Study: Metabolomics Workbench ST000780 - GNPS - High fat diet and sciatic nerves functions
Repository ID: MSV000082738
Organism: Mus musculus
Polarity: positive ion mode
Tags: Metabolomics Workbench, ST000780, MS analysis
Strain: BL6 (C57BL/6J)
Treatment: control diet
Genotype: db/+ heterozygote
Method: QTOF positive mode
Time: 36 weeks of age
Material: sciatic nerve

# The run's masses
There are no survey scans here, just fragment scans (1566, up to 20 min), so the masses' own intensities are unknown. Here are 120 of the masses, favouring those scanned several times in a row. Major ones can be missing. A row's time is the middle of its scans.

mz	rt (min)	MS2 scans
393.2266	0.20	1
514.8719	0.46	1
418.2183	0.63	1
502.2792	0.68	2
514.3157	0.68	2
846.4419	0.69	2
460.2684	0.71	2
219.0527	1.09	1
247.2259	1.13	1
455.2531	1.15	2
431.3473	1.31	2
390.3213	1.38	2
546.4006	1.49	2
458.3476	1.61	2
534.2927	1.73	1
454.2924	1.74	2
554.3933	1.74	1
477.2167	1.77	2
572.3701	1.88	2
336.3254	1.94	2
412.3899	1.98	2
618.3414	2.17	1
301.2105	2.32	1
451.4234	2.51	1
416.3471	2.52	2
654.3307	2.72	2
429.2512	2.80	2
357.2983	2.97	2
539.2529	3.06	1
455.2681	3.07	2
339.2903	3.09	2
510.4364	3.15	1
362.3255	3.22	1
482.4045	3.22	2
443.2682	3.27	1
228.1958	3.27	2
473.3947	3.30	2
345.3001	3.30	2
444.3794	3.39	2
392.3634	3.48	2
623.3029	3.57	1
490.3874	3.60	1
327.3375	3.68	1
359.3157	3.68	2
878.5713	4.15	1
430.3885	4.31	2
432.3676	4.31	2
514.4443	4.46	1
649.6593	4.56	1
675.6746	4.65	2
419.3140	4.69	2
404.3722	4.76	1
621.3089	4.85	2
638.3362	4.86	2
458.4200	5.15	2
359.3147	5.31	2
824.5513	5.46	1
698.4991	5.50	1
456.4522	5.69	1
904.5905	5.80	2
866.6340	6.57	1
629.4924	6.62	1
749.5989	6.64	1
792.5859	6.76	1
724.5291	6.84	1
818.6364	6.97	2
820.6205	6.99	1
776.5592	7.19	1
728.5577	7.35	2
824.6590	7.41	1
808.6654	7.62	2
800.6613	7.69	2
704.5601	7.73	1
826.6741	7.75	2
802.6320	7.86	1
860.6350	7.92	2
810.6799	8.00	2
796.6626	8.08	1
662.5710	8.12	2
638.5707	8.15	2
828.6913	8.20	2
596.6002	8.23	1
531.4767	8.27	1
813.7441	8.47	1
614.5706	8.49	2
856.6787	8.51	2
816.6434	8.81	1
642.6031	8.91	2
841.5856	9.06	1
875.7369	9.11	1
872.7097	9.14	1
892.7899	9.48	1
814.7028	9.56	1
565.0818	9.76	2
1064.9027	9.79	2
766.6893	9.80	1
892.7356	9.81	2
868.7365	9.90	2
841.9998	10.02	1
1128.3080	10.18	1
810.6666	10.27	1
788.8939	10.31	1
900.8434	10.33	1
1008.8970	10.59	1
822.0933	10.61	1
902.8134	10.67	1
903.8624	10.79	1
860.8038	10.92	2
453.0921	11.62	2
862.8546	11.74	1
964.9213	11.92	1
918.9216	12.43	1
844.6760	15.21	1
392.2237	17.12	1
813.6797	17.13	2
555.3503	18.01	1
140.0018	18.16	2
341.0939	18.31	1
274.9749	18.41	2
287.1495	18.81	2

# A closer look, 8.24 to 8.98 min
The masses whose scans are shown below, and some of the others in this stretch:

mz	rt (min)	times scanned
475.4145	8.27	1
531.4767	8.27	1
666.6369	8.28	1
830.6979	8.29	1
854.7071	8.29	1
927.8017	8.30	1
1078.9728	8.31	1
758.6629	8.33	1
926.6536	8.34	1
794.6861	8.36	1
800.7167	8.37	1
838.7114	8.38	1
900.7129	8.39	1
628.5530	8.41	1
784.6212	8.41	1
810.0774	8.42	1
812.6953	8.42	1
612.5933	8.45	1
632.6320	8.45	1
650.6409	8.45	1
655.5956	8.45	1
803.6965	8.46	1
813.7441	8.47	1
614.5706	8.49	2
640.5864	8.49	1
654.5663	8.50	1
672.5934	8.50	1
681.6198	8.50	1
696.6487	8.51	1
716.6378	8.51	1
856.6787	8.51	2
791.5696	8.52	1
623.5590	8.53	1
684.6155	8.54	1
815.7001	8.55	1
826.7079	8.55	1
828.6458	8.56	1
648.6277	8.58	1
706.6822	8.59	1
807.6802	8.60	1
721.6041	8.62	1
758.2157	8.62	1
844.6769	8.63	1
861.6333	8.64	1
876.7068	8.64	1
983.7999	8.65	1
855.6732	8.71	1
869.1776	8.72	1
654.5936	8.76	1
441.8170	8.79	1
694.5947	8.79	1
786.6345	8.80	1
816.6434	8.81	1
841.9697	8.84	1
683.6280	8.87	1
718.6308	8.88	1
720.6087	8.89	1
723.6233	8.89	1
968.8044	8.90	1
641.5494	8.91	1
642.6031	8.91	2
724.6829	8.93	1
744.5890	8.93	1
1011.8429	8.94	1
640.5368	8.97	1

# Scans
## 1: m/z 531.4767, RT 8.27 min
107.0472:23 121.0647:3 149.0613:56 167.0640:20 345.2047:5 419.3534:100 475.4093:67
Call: Ion formula probably C35H63O3+. A better scan would help confirm this.

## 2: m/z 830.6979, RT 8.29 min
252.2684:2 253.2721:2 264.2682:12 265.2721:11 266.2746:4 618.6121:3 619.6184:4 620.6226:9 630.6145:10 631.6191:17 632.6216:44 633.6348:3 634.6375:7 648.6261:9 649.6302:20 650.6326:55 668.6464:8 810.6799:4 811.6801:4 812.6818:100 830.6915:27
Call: Composition C48H94NO9+; not identified further. The selected precursor is its M+2 isotope peak.

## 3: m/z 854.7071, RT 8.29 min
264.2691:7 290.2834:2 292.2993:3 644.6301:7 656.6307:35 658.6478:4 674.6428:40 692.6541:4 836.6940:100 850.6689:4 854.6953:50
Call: A weak lead: HexCer 44:2;O3, C50H95NO9, [M+H]+.
Peak assignments:
  836.6940 = C50H94NO8+ (H2O lost)
  692.6541 = C44H86NO4+
  674.6428 = C44H84NO3+
  658.6478 = C44H84NO2+
  264.2691 = C18H34N+

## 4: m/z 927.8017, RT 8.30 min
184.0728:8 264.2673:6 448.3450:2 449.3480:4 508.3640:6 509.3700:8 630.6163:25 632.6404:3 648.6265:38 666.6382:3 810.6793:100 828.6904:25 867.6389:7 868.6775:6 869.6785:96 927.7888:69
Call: A weak lead: HexCer 48:2;O3, C54H103NO9, [M+NH4]+.
Peak assignments:
  927.7888 = precursor
  828.6904 = C48H94NO9+ (C6H13N lost)
  810.6793 = C48H92NO8+
  648.6265 = C42H82NO3+
  630.6163 = C42H80NO2+
  509.3700 = C26H53O9+
  508.3640 = C29H50NO6+
  449.3480 = C24H49O7+
  264.2673 = C18H34N+

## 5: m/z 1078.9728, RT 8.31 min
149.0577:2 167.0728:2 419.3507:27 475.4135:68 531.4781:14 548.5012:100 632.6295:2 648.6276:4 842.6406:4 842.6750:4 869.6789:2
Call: Ion formula probably C70H128NO6+. Another ion of the same compound would help confirm this. Some main peaks are unassigned, so the spectrum may be mixed.

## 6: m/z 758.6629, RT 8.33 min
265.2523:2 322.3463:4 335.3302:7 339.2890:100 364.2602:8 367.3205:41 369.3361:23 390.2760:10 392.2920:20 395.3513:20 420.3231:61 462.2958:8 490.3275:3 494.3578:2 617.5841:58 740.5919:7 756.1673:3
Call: Ion formula probably C48H88NO5+.
Peak assignments:
  617.5841 = C41H77O3+
  420.3231 = C26H44O4+•
  395.3513 = C25H47O3+
  392.2920 = C24H40O4+•
  390.2760 = C24H38O4+•
  369.3361 = C23H45O3+
  367.3205 = C23H43O3+
  339.2890 = C21H39O3+
  335.3302 = C23H43O+
  322.3463 = C22H44N+

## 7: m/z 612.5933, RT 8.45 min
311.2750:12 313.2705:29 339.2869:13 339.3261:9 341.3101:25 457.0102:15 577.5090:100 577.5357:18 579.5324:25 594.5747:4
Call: Ion formula probably C38H78NO4+. A better scan would help confirm this. Some main peaks are unassigned, so the spectrum may be mixed.

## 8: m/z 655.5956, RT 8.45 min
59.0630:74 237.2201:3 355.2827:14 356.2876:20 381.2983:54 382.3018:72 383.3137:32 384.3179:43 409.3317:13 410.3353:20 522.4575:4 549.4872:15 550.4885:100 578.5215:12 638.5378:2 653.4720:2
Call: Composition C42H80NaO3+; not identified further. Another ion of the same compound would help confirm this. Some main peaks are unassigned, so the spectrum may be mixed.

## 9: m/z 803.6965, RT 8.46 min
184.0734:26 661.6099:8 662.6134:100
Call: Probably SM 41:0;O2, C46H95N2O6P, as [M+H]+. A better scan would help confirm this.
Peak assignments:
  184.0734 = C5H15NO4P+

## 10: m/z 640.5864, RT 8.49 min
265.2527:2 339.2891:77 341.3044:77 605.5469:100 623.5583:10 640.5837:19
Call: DG 18:0_18:1, C39H74O5, [M+NH4]+; diacylglycerol by its class-specific fragments.
Peak assignments:
  640.5837 = precursor
  623.5583 = C39H75O5+ (NH3 lost)
  341.3044 = C21H41O3+
  339.2891 = C21H39O3+

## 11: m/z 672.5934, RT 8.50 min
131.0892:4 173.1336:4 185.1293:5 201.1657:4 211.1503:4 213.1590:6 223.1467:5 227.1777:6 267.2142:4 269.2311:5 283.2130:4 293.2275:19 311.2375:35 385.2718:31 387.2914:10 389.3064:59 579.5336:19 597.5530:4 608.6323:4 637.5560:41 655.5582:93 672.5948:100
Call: Composition C43H78NO4+; not identified further. Likely class: Glycerolipids.
Peak assignments:
  672.5948 = precursor
  637.5560 = C43H73O3+ (H2O + NH3 lost)
  579.5336 = C37H71O4+ (C6H7N lost)
  389.3064 = C25H41O3+
  387.2914 = C25H39O3+
  311.2375 = C22H31O+
  293.2275 = C22H29+
  173.1336 = C13H17+

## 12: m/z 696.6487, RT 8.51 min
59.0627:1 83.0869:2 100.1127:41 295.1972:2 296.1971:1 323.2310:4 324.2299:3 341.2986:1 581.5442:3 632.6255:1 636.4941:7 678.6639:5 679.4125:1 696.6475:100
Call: Ion formula probably C43H86NO5+. A better scan would help confirm this.
Peak assignments:
  696.6475 = precursor
  100.1127 = C6H14N+
Chance of each structure for C43H85NO5 [M+H]+:
  CC(C)CCC(COC(=O)CCCCCCCC(CCCCCCCC(=O)OCC(CCC(C)C)C(C)C)OCCCCN(C)C)C(C)C (0.12)
  other (0.88)

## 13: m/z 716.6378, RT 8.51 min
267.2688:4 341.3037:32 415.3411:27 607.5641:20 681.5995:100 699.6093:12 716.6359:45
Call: Ion C42H86NO7+, likely [M+NH4]+ of C42H82O7; structure open. Likely class: Glycerolipids.
Peak assignments:
  716.6359 = precursor
  681.5995 = C42H81O6+ (H2O + NH3 lost)
  607.5641 = C39H75O4+
  415.3411 = C24H47O5+
  341.3037 = C21H41O3+
  267.2688 = C18H35O+
Chance of each structure for C42H82O7 [M+NH4]+:
  CCCCCCCCCCCCCCCCCC(=O)OCC(O)COCC(O)COC(=O)CCCCCCCCCCCCCCCCC (0.12)
  CCCCCCCCCCCCCCCCCC(=O)OCC(COCC(O)CO)OC(=O)CCCCCCCCCCCCCCCCC (0.07)
  CCCCCCCCCCCCCCCCCC(=O)OC(CO)COCC(CO)OC(=O)CCCCCCCCCCCCCCCCC (0.06)
  CCCCCCCCCCCCCCCCCC(=O)OCC(O)COCC(CO)OC(=O)CCCCCCCCCCCCCCCCC (0.04)
  CCCCCCCCCCCCCCCCCC(=O)OCC(COC(=O)CCCCCCCCCCCCCCCCC)OCC(O)CO (in silico) (0.03)
  other (0.68)

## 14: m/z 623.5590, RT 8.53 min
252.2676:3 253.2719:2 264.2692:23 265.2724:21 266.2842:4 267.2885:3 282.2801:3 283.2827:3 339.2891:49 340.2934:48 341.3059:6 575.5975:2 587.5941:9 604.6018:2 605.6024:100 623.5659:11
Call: Comes out with scan 10, and the two masses fit one molecule, C39H74O5, as [M+NH4]+ there and [M+H]+ here. The ion is then C39H75O5+.

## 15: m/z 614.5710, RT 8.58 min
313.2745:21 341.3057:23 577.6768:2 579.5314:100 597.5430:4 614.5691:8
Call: Level 3: DG 16:0_18:0 | C37H72O5 | [M+NH4]+.
Peak assignments:
  614.5691 = precursor
  597.5430 = C37H73O5+ (NH3 lost)
  341.3057 = C21H41O3+
  313.2745 = C19H37O3+

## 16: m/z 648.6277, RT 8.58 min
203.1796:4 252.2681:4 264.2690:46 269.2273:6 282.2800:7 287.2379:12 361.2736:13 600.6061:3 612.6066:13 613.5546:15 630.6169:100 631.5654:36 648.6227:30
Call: Level 3: Cer 18:1;O2/24:1 | C42H81NO3 | [M+H]+.
Peak assignments:
  648.6227 = precursor
  630.6169 = C42H80NO2+ (H2O lost)
  612.6066 = C42H78NO+ (2 H2O lost)
  287.2379 = C20H31O+
  282.2800 = C18H36NO+
  269.2273 = C20H29+
  264.2690 = C18H34N+

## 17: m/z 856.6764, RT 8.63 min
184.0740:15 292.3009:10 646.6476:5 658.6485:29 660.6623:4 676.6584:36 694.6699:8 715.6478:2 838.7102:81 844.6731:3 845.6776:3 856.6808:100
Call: Ion formula probably C49H95NO8P+.
Peak assignments:
  856.6808 = precursor
  694.6699 = C44H88NO4+
  676.6584 = C44H86NO3+
  658.6485 = C44H84NO2+
  646.6476 = C43H84NO2+
  292.3009 = C20H38N+
  184.0740 = C5H15NO4P+

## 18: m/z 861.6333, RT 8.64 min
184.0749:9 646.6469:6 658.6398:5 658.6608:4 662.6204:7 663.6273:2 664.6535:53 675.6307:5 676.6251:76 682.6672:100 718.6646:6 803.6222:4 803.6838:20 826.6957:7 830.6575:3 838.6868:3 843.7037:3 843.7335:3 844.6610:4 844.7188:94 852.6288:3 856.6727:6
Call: Ion formula probably C49H91NaO8P+. Another ion of the same compound would help confirm this.
Peak assignments:
  682.6672 = C47H86O2+•

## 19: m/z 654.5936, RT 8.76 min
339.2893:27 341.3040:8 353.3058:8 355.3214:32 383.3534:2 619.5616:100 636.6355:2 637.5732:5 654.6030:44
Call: Neutral losses: H2O + NH3 to 619.5616. Candidate ion formulas, none certain: C40H81NO3P+, score 0.09.

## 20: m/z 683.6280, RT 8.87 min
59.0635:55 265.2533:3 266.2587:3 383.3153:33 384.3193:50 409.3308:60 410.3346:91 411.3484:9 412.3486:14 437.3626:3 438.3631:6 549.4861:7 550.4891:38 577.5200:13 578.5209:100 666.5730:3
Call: Composition C41H83N2O5+; not identified further. Another ion of the same compound would help confirm this. Some main peaks are unassigned, so the spectrum may be mixed.

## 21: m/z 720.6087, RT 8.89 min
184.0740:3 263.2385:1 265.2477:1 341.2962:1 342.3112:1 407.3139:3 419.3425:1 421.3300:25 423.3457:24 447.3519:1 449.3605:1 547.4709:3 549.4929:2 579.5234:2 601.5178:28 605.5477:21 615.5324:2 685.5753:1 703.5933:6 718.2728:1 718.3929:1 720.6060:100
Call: Candidate ion formulas, none certain: C44H82NO6+, score 0.34.

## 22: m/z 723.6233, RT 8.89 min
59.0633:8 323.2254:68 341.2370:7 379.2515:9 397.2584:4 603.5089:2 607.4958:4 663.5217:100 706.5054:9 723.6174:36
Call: Ion formula probably C43H83N2O6+. Another ion of the same compound would help confirm this.

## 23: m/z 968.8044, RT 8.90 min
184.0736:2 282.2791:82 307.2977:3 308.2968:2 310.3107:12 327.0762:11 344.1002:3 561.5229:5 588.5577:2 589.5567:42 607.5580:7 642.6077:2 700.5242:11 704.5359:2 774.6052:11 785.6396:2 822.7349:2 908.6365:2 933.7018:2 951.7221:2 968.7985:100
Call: Ion formula probably C57H111NO8P+.
Peak assignments:
  968.7985 = precursor
  774.6052 = C43H85NO8P+
  700.5242 = C39H75NO7P+
  589.5567 = C39H73O3+
  561.5229 = C37H69O3+
  310.3107 = C20H40NO+
  282.2791 = C18H36NO+
Chance of each structure for C57H110NO8P [M+H]+:
  CCCCCCCCC=CCCCCCCCC(=O)OC(COC=CCCCCCCCCCCCCCCCC)COP(=O)(O)OCCNC(=O)CCCCCCCCCCCCCCC (0.47)
  other (0.53)

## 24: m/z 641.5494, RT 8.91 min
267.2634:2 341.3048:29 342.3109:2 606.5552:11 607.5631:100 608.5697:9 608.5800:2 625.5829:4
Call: Reads as inorganic or metal-containing ion.

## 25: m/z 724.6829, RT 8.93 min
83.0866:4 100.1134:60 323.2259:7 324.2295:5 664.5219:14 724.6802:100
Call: Low-mass fragments fit 100.1134 C6H14N+, 83.0866 C6H11+. Candidate ion formulas, none certain: C45H90NO5+, score 0.33.

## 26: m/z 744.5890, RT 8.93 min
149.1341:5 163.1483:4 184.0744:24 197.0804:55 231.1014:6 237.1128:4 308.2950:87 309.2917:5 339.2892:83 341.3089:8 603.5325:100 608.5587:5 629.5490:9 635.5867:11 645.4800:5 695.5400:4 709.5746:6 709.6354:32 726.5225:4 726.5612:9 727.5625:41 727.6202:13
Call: Neutral losses: NH3 to 727.5625. Candidate ion formulas, none certain: C42H83NO7P+, score 0.74. If C42H83NO7P+: assigned product ions: 727.5625 C42H80O7P+, 695.5400 C41H76O6P+, 629.5490 C41H73O4+, 608.5587 C38H74NO4+, 603.5325 C39H71O4+, 339.2892 C21H39O3+, 308.2950 C20H38NO+, 237.1128 C13H17O4+, 231.1014 C14H15O3+, 197.0804 C10H13O4+, 184.0744 C5H15NO4P+, 163.1483 C12H19+.

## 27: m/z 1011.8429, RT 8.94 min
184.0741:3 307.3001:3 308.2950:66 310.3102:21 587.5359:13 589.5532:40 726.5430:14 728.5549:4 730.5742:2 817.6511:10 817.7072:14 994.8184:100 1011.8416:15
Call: Ion C59H116N2O8P+, likely [M+NH4]+ of C59H112NO8P; structure open.
Peak assignments:
  1011.8416 = precursor
  994.8184 = C59H113NO8P+ (NH3 lost)
  726.5430 = C41H77NO7P+
  310.3102 = C20H40NO+
  308.2950 = C20H38NO+
Chance of each structure for C59H112NO8P [M+NH4]+:
  CCCCCC=CCC=CCCCCCCCC(=O)OC(COCCCCCCCCCCCCCCCCCC)COP(=O)(O)OCCNC(=O)CCCCCCCC=CCCCCCCCC (0.27)
  other (0.73)

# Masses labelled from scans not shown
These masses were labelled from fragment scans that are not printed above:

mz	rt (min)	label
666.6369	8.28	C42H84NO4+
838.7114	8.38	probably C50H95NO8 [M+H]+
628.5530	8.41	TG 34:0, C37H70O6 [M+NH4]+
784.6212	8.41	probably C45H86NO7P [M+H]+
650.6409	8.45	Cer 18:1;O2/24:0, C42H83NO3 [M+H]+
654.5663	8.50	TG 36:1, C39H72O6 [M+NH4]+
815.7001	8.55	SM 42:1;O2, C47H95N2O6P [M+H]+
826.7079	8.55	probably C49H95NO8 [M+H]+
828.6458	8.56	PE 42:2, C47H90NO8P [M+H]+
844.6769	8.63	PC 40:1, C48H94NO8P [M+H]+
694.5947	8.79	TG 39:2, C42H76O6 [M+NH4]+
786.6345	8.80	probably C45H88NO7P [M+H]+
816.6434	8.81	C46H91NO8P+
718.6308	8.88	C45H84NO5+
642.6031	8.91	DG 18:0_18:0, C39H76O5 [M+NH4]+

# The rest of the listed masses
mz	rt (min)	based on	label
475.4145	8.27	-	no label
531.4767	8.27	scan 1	tentatively C35H63O3+
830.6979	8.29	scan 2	perhaps an isotope peak of C48H94NO9+
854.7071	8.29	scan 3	tentatively HexCer 44:2;O3, C50H95NO9 [M+H]+
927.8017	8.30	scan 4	tentatively HexCer 48:2;O3, C54H103NO9 [M+NH4]+
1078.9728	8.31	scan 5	tentatively C70H128NO6+ (the spectrum may be mixed)
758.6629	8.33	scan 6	tentatively C48H88NO5+
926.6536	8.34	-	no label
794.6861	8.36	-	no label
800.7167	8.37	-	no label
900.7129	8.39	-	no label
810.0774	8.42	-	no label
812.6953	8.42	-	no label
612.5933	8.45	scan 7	tentatively C38H78NO4+ (the spectrum may be mixed)
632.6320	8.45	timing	probably [M+H-H2O]+ of the molecule that gives 650.6409 (Cer 18:1;O2/24:0)
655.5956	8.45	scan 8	probably C42H80NaO3+ (the spectrum may be mixed)
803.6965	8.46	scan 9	likely SM 41:0;O2, C46H95N2O6P [M+H]+
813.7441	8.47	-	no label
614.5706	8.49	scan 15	DG 16:0_18:0, C37H72O5 [M+NH4]+
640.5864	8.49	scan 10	DG 18:0_18:1, C39H74O5 [M+NH4]+
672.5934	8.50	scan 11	C43H78NO4+
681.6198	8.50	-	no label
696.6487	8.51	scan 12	tentatively C43H86NO5+
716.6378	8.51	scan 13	probably C42H82O7 [M+NH4]+
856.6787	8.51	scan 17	tentatively C49H95NO8P+
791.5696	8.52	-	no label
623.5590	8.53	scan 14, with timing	probably [M+H]+ of the molecule that gives 640.5864 (DG 18:0_18:1)
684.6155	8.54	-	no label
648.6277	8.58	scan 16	Cer 18:1;O2/24:1, C42H81NO3 [M+H]+
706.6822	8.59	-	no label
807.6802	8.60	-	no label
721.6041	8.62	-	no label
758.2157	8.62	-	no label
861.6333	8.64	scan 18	tentatively C49H91NaO8P+
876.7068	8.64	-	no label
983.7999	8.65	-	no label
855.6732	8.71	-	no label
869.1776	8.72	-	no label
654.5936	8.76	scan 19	no label
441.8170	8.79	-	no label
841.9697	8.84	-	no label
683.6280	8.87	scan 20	probably C41H83N2O5+ (the spectrum may be mixed)
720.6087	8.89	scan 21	no label
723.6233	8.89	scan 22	tentatively C43H83N2O6+
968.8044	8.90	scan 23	tentatively C57H111NO8P+
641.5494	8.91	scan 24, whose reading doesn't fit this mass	no label
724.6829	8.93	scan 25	no label
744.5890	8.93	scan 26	no label
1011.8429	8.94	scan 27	probably C59H112NO8P [M+NH4]+
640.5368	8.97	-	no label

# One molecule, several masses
- At 8.45 min, 2 masses probably come from one molecule, Cer 18:1;O2/24:0 (C42H83NO3): 650.6409 [M+H]+ and 632.6320 [M+H-H2O]+.
- At 8.49 min, 2 masses probably come from one molecule, DG 18:0_18:1 (C39H74O5): 640.5864 [M+NH4]+ and 623.5590 [M+H]+.